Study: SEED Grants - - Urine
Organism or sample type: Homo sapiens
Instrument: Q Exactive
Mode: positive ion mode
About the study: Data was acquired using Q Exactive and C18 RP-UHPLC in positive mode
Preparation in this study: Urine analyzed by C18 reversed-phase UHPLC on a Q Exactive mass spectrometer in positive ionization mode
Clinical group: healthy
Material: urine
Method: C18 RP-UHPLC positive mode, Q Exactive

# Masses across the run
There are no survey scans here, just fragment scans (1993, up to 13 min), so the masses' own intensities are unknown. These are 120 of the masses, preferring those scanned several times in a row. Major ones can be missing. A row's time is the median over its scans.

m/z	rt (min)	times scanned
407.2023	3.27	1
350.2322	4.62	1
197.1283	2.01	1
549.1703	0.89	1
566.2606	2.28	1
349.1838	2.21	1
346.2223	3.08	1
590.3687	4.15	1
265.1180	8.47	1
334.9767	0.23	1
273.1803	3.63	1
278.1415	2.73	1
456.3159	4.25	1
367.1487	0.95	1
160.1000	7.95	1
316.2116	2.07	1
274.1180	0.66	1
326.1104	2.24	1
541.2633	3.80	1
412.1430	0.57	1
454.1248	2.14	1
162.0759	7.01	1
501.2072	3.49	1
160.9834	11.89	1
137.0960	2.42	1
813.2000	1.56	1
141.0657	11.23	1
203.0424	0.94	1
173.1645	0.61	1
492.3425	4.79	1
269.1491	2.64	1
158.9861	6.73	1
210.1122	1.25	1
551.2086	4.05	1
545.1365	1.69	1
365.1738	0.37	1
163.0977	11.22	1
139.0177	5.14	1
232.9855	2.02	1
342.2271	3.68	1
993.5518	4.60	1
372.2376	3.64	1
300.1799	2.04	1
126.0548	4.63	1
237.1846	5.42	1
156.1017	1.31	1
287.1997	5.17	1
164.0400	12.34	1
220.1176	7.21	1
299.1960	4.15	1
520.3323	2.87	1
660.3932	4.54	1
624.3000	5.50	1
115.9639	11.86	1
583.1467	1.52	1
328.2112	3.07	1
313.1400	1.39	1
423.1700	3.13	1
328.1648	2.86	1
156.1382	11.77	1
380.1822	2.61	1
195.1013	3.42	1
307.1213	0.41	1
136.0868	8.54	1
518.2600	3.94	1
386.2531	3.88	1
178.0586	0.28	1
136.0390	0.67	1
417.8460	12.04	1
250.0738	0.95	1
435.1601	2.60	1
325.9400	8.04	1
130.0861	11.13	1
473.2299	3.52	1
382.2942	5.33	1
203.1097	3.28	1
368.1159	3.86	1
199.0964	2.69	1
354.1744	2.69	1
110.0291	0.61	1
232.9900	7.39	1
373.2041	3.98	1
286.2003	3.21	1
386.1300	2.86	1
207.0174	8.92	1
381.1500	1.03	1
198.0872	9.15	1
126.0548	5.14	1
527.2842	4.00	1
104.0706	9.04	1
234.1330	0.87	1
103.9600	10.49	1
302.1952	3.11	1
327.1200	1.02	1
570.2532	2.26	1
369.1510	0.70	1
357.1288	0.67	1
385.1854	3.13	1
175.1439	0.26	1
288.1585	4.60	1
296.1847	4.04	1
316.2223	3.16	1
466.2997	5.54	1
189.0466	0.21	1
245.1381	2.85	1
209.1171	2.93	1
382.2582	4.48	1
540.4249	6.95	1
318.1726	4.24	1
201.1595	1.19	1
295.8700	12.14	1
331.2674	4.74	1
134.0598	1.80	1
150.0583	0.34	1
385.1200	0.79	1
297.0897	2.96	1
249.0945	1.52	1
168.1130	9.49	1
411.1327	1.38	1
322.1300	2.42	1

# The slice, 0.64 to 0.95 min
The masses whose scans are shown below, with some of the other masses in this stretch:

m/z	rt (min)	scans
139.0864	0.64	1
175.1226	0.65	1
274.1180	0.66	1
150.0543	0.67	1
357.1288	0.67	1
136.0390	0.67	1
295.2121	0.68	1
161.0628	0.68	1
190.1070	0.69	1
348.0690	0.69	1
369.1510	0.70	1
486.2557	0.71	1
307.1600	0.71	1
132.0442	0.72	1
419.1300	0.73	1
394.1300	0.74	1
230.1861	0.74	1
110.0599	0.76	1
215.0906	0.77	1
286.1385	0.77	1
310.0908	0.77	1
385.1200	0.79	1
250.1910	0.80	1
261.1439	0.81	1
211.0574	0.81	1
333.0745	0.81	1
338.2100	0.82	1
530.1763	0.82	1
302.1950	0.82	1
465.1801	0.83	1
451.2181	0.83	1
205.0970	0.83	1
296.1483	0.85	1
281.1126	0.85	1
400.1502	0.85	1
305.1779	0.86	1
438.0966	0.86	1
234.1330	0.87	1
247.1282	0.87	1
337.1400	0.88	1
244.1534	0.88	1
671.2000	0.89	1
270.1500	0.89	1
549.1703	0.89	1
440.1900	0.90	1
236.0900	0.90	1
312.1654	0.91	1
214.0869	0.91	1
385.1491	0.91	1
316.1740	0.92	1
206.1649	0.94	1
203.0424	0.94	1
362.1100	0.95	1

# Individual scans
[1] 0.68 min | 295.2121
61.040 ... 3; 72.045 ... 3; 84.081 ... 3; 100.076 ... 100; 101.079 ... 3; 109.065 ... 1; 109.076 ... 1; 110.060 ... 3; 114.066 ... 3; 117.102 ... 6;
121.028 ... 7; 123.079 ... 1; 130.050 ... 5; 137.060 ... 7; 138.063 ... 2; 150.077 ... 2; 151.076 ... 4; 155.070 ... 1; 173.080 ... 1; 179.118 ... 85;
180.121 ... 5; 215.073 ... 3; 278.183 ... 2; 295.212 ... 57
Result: Likely formula C15H26N4O2 ([M+H]+, ion C15H27N4O2+).
Assigned peaks: 100.076 C5H10NO+; 117.102 C5H13N2O+; 121.028 C7H5O2+; 137.060 C8H9O2+; 179.118 C10H15N2O+; 295.212 C15H27N4O2+ precursor

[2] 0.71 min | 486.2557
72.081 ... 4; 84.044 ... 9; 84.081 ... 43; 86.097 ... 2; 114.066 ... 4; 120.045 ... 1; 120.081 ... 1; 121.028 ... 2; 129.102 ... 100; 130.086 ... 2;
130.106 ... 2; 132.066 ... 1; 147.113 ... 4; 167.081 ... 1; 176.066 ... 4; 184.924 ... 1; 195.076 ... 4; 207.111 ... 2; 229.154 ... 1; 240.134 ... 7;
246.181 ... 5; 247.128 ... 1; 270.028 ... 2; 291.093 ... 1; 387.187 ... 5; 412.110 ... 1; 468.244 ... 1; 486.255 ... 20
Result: Composition C21H36N5O8+; not identified further.
Assigned peaks: 84.044 C4H6NO+; 84.081 C5H10N+; 129.102 C6H13N2O+; 176.066 C5H10N3O4+; 195.076 C9H11N2O3+; 240.134 C11H18N3O3+; 246.181 C11H24N3O3+; 387.187 C16H27N4O7+; 486.255 C21H36N5O8+ precursor

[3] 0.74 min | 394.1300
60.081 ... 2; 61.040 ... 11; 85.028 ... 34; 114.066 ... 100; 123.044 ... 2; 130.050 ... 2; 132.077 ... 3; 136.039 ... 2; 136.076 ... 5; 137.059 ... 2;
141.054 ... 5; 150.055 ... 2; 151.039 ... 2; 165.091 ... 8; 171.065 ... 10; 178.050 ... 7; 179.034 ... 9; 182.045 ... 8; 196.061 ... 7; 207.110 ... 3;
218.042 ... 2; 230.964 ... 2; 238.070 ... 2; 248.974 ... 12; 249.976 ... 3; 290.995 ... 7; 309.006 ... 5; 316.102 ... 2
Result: Small ions: 114.066 C4H8N3O+, 85.028 C4H5O2+. Often a marker: 85.028 (the acylcarnitine marker); isomers are possible.

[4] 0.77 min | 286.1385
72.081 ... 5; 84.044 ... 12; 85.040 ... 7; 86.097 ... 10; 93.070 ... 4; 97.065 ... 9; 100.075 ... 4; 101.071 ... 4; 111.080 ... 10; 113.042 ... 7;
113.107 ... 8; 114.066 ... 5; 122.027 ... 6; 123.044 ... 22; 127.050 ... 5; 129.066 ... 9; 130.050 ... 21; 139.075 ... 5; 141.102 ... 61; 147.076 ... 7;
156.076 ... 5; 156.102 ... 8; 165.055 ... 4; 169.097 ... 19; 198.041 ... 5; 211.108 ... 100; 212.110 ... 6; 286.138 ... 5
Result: Likely formula C12H19N3O5 ([M+H]+, ion C12H20N3O5+).
Assigned peaks: 72.081 C4H10N+; 84.044 C4H6NO+; 85.040 C3H5N2O+; 86.097 C5H12N+; 93.070 C7H9+; 97.065 C6H9O+; 101.071 C4H9N2O+; 111.080 C7H11O+; 113.107 C6H13N2+; 114.066 C4H8N3O+; 123.044 C7H7O2+; 127.050 C5H7N2O2+; 129.066 C5H9N2O2+; 130.050 C5H8NO3+; 139.075 C8H11O2+; 141.102 C7H13N2O+; 147.076 C5H11N2O3+; 156.076 C6H10N3O2+; 156.102 C8H14NO2+; 165.055 C9H9O3+; 169.097 C8H13N2O2+; 211.108 C10H15N2O3+; 286.138 C12H20N3O5+ precursor

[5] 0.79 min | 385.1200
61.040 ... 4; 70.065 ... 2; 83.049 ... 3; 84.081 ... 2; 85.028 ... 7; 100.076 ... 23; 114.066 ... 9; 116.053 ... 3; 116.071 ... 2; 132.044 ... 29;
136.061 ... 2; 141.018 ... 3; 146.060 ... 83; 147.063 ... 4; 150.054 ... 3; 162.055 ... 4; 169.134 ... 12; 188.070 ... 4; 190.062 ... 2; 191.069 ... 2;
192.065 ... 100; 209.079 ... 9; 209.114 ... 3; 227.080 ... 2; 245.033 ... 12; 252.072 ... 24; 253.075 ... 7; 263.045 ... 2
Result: Small ions: 169.134 C9H17N2O+, 114.066 C4H8N3O+, 100.076 C5H10NO+, 85.028 C4H5O2+.

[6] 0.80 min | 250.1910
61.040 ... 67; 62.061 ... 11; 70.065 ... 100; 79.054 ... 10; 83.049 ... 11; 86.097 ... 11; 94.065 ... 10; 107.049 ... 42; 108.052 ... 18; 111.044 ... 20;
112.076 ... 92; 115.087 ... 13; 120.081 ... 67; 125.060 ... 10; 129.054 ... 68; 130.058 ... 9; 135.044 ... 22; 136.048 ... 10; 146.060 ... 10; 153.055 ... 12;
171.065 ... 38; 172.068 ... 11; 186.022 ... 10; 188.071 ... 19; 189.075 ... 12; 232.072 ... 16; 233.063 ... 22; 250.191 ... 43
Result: Small ions: 120.081 C8H10N+, 115.087 C5H11N2O+, 112.076 C6H10NO+, 107.049 C7H7O+, 94.065 C6H8N+, 86.097 C5H12N+, 83.049 C5H7O+, 79.054 C6H7+, 70.065 C4H8N+, 62.061 C2H8NO+. Often a marker: 120.081 (phenylalanine immonium), 70.065 (proline immonium); isomers are possible.

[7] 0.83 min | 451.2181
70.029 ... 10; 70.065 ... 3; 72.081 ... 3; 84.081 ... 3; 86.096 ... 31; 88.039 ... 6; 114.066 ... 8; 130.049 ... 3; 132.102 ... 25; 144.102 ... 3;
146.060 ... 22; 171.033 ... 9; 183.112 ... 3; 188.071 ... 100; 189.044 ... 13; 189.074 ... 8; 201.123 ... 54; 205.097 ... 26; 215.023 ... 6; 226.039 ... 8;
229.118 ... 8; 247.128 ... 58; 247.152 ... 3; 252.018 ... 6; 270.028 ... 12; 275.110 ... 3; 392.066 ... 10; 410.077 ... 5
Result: Small ions: 132.102 C6H14NO2+, 88.039 C3H6NO2+, 86.096 C5H12N+, 70.029 C3H4NO+. Often a marker: 86.096 (leucine or isoleucine immonium); isomers are possible. Formula candidates: C21H31N4O7+, score 0.19.

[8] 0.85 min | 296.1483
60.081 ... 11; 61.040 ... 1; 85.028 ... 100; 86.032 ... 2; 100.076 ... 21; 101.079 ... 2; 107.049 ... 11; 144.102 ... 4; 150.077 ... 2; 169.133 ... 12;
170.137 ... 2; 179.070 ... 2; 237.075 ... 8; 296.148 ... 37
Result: Likely formula C15H21NO5 ([M+H]+, ion C15H22NO5+).
Chance of each structure for C15H21NO5 [M+H]+: 4-hydroxyphenylacetoylcarnitine, C[N+](C)(C)CC(CC(=O)[O-])OC(=O)Cc1ccc(O)cc1, p=26%; none of these, p=74%
Assigned peaks: 60.081 C3H10N+; 85.028 C4H5O2+; 100.076 C5H10NO+; 107.049 C7H7O+; 237.075 C12H13O5+; 296.148 C15H22NO5+ precursor

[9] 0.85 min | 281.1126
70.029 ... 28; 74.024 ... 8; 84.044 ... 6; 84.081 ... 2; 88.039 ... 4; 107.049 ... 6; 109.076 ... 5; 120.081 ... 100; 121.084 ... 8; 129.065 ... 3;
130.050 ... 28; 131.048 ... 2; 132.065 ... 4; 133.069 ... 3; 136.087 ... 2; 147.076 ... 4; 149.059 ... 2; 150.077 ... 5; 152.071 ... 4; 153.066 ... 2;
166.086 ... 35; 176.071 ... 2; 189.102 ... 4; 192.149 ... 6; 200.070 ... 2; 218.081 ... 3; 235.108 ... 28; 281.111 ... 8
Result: Tentatively beta-aspartyl-phenylalanine, NC(CC(=O)NC(Cc1ccccc1)C(=O)O)C(=O)O (C13H16N2O5, [M+H]+).
Chance of each structure for C13H16N2O5 [M+H]+: beta-aspartyl-phenylalanine, NC(CC(=O)NC(Cc1ccccc1)C(=O)O)C(=O)O, p=59%; Asp-Phe, NC(CC(=O)O)C(=O)NC(Cc1ccccc1)C(=O)O, p=5%; none of these, p=36%
Assigned peaks: 70.029 C3H4NO+; 74.024 C2H4NO2+; 84.044 C4H6NO+; 88.039 C3H6NO2+; 107.049 C7H7O+; 109.076 C6H9N2+; 120.081 C8H10N+; 130.050 C5H8NO3+; 166.086 C9H12NO2+; 189.102 C11H13N2O+; 235.108 C12H15N2O3+; 281.111 C13H17N2O5+ precursor

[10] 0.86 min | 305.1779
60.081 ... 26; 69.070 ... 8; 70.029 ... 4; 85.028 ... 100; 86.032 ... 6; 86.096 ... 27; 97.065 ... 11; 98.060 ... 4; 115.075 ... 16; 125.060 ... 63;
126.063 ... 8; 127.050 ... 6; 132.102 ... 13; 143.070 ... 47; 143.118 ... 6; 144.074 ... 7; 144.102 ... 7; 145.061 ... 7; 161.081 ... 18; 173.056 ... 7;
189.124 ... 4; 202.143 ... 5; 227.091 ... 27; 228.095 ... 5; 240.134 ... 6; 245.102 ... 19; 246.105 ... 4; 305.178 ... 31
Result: Small ions: 143.070 C7H11O3+, 132.102 C6H14NO2+, 115.075 C6H11O2+, 97.065 C6H9O+, 86.096 C5H12N+, 85.028 C4H5O2+, 69.070 C5H9+, 60.081 C3H10N+. Often a marker: 86.096 (leucine or isoleucine immonium), 85.028 (the acylcarnitine marker); isomers are possible.

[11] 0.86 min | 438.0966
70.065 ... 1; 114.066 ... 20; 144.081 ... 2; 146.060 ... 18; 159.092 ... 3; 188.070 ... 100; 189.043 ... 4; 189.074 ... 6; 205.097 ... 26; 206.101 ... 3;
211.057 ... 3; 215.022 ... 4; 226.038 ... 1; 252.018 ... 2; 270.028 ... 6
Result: Formula candidates: C18H20N3O8S+, score 0.59. If right, neutral C18H19N3O8S, [M+H]+. Assuming C18H20N3O8S+: assigned ions: 270.028 C7H12NO8S+, 205.097 C11H13N2O2+, 188.070 C11H10NO2+, 146.060 C9H8NO+, 114.066 C4H8N3O+.

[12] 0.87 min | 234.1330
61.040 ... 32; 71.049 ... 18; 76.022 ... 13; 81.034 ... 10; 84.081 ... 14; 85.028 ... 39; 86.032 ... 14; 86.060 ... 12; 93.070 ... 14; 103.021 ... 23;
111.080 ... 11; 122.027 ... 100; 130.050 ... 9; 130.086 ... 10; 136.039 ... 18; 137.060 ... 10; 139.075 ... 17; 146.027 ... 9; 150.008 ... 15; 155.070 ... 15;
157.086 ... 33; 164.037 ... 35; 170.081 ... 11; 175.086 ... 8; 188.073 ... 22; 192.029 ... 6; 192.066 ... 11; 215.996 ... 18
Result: Composition C10H20NO5+; not identified further. This scan alone may not settle the call. Some main peaks are unassigned, so the spectrum may be mixed.

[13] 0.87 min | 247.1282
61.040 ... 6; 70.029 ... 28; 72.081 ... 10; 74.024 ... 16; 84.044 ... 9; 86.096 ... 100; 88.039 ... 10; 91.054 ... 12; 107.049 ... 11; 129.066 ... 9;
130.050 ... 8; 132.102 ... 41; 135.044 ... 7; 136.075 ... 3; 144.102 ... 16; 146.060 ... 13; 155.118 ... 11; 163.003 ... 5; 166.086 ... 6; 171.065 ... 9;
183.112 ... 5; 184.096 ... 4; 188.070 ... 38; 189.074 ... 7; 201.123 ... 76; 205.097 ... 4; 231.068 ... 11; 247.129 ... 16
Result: Composition C10H19N2O5+; not identified further.
Assigned peaks: 70.029 C3H4NO+; 72.081 C4H10N+; 74.024 C2H4NO2+; 84.044 C4H6NO+; 86.096 C5H12N+; 88.039 C3H6NO2+; 91.054 C7H7+; 107.049 C7H7O+; 129.066 C5H9N2O2+; 130.050 C5H8NO3+; 132.102 C6H14NO2+; 135.044 C8H7O2+; 144.102 C7H14NO2+; 146.060 C9H8NO+; 155.118 C8H15N2O+; 166.086 C9H12NO2+; 171.065 C8H11O4+; 183.112 C9H15N2O2+; 184.096 C9H14NO3+; 201.123 C9H17N2O3+; 247.129 C10H19N2O5+ precursor

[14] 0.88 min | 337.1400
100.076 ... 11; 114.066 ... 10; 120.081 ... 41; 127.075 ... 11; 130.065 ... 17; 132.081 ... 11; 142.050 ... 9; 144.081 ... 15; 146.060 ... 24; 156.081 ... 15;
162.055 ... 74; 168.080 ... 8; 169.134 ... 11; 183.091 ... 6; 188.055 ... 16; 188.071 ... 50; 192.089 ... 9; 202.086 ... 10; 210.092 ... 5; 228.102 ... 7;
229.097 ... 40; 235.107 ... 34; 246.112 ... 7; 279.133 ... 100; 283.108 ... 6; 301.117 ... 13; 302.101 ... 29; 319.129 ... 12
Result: Likely formula C16H20N2O6 ([M+H]+, ion C16H21N2O6+).
Assigned peaks: 100.076 C5H10NO+; 120.081 C8H10N+; 127.075 C7H11O2+; 130.065 C9H8N+; 132.081 C9H10N+; 142.050 C6H8NO3+; 144.081 C10H10N+; 146.060 C9H8NO+; 156.081 C11H10N+; 162.055 C9H8NO2+; 168.080 C12H10N+; 169.134 C9H17N2O+; 183.091 C12H11N2+; 188.055 C7H10NO5+; 188.071 C11H10NO2+; 202.086 C12H12NO2+; 210.092 C14H12NO+; 228.102 C14H14NO2+; 229.097 C13H13N2O2+; 235.107 C12H15N2O3+; 246.112 C14H16NO3+; 279.133 C14H19N2O4+; 283.108 C16H15N2O3+; 301.117 C16H17N2O4+; 302.101 C16H16NO5+; 319.129 C16H19N2O5+

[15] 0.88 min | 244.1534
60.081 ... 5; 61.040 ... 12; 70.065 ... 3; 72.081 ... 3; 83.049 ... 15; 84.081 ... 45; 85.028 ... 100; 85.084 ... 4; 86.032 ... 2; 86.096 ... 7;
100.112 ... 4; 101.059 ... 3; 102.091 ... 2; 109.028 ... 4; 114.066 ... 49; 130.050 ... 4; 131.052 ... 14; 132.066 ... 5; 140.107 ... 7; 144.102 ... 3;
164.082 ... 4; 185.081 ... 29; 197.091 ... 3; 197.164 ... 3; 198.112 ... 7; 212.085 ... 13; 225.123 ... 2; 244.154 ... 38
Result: CAR 5:1, C12H21NO4, [M+H]+; acylcarnitine by its class-specific fragments. The chain is known only by its carbons and double bonds.
Assigned peaks: 60.081 C3H10N+; 83.049 C5H7O+; 84.081 C5H10N+; 85.028 C4H5O2+; 86.096 C5H12N+; 109.028 C6H5O2+; 132.066 C5H10NO3+; 140.107 C8H14NO+; 185.081 C9H13O4+; 198.112 C10H16NO3+; 244.154 C12H22NO4+ precursor

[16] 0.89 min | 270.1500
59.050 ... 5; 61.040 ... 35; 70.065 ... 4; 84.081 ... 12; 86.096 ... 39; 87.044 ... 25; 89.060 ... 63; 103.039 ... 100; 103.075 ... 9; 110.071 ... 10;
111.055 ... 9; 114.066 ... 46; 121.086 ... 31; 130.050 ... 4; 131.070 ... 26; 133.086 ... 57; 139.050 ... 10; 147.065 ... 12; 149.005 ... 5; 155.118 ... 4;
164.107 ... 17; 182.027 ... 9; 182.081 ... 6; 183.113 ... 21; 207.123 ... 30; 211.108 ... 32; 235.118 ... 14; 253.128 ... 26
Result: Small ions: 164.107 C10H14NO+, 133.086 C6H13O3+, 121.086 C5H13O3+, 103.075 C5H11O2+, 89.060 C4H9O2+, 87.044 C4H7O2+, 86.096 C5H12N+, 84.081 C5H10N+, 59.050 C3H7O+. Often a marker: 133.086 (polyethylene glycol unit), 89.060 (polyethylene glycol unit), 86.096 (leucine or isoleucine immonium); isomers are possible.

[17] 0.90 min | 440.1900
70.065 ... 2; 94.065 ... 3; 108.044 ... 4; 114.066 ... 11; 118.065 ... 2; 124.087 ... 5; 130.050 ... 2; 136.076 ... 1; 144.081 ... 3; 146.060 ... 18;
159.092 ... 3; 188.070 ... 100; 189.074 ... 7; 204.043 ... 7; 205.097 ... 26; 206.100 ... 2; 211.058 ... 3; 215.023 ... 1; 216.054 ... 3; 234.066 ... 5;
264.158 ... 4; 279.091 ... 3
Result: Small ions: 124.087 C6H10N3+, 114.066 C4H8N3O+.

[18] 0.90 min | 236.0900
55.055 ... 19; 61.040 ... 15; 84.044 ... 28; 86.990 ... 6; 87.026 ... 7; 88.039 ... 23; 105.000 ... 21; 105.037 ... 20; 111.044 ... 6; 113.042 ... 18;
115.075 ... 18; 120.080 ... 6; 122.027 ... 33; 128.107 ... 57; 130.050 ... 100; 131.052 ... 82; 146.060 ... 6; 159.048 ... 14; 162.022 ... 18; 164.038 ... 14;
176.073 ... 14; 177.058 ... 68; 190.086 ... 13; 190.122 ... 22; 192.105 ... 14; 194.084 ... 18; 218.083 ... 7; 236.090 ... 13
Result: Best ion formula, uncertain: C12H14NO4+. Some main peaks are unassigned, so the spectrum may be mixed.

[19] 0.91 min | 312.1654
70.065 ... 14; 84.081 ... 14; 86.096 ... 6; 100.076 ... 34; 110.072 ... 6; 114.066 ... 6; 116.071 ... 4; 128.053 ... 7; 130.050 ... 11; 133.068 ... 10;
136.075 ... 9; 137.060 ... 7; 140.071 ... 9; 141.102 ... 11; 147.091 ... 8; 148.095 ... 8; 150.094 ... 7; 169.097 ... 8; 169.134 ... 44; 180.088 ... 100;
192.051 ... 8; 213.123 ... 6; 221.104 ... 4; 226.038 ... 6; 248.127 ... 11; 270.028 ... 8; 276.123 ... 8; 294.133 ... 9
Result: Best ion formula, uncertain: C12H26NO8+. This scan alone may not settle the call.

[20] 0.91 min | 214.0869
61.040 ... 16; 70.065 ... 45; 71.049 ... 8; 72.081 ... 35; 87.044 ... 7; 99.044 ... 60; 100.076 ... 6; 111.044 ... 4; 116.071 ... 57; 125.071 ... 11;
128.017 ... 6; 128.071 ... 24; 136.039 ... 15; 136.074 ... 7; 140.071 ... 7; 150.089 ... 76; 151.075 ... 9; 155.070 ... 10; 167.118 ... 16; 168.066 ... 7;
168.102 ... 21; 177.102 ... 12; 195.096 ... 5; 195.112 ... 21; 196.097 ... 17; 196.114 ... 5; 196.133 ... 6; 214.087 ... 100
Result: Best ion formula, uncertain: C8H17NNaO2S+. This ion alone may not settle the call.
Assigned peaks: 70.065 C4H8N+; 71.049 C4H7O+; 72.081 C4H10N+; 87.044 C4H7O2+; 99.044 C5H7O2+; 100.076 C5H10NO+; 111.044 C6H7O2+; 116.071 C5H10NO2+; 128.071 C6H10NO2+; 136.074 C6H11NNaO+; 150.089 C7H13NNaO+; 214.087 C8H17NNaO2S+ precursor

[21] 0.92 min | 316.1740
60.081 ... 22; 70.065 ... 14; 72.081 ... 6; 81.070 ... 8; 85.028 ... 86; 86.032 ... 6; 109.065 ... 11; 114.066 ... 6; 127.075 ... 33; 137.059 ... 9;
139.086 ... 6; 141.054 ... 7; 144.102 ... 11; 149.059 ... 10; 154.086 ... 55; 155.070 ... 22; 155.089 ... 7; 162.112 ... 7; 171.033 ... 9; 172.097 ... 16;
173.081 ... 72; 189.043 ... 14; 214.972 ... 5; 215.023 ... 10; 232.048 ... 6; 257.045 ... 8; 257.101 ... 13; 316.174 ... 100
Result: CAR 8:2;O2, C15H25NO6, [M+H]+; acylcarnitine by its class-specific fragments. Only the carbons, unsaturation and extra oxygens of the chain are known.
Assigned peaks: 60.081 C3H10N+; 70.065 C4H8N+; 72.081 C4H10N+; 81.070 C6H9+; 85.028 C4H5O2+; 109.065 C7H9O+; 127.075 C7H11O2+; 137.059 C8H9O2+; 141.054 C7H9O3+; 144.102 C7H14NO2+; 149.059 C9H9O2+; 154.086 C8H12NO2+; 155.070 C8H11O3+; 162.112 C7H16NO3+; 172.097 C8H14NO3+; 173.081 C8H13O4+; 257.101 C12H17O6+; 316.174 C15H26NO6+ precursor

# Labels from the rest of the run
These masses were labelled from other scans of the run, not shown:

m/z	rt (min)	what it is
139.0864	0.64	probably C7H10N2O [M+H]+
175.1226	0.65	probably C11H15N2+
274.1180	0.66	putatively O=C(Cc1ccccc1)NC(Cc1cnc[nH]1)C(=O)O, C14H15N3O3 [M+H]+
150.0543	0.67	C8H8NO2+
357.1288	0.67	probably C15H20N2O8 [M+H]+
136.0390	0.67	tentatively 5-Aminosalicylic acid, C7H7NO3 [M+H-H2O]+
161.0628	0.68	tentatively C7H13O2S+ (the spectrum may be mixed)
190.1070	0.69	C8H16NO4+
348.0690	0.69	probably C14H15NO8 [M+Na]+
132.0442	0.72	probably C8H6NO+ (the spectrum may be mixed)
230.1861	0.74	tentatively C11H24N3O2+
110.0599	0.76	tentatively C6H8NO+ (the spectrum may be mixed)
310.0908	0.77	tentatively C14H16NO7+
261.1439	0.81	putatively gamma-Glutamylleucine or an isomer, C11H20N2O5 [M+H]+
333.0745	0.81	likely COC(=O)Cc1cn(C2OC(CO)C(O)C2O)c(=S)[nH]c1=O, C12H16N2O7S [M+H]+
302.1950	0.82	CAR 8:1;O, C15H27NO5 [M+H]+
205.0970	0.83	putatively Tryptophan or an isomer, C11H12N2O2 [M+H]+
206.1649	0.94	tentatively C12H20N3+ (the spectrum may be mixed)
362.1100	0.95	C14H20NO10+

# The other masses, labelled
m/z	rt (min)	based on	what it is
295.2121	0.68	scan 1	probably C15H26N4O2 [M+H]+
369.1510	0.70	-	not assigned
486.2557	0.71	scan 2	C21H36N5O8+
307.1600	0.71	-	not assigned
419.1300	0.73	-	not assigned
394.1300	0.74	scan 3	not assigned
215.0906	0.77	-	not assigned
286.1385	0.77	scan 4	probably C12H19N3O5 [M+H]+
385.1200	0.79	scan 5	not assigned
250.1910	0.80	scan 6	not assigned
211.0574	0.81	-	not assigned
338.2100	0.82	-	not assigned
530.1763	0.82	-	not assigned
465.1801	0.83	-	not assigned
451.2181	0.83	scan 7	not assigned
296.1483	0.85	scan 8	probably C15H21NO5 [M+H]+
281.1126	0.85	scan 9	tentatively beta-aspartyl-phenylalanine, C13H16N2O5 [M+H]+
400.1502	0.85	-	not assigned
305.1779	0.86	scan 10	not assigned
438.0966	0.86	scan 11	not assigned
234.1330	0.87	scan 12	probably C10H20NO5+ (the spectrum may be mixed)
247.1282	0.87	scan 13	C10H19N2O5+
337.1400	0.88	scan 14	probably C16H20N2O6 [M+H]+
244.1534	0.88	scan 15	CAR 5:1, C12H21NO4 [M+H]+
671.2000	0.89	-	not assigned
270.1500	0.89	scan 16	not assigned
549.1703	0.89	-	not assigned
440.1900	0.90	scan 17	not assigned
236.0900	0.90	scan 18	tentatively C12H14NO4+ (the spectrum may be mixed)
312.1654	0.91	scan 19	tentatively C12H26NO8+
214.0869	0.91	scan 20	tentatively C8H17NNaO2S+
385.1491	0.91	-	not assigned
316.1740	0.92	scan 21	CAR 8:2;O2, C15H25NO6 [M+H]+
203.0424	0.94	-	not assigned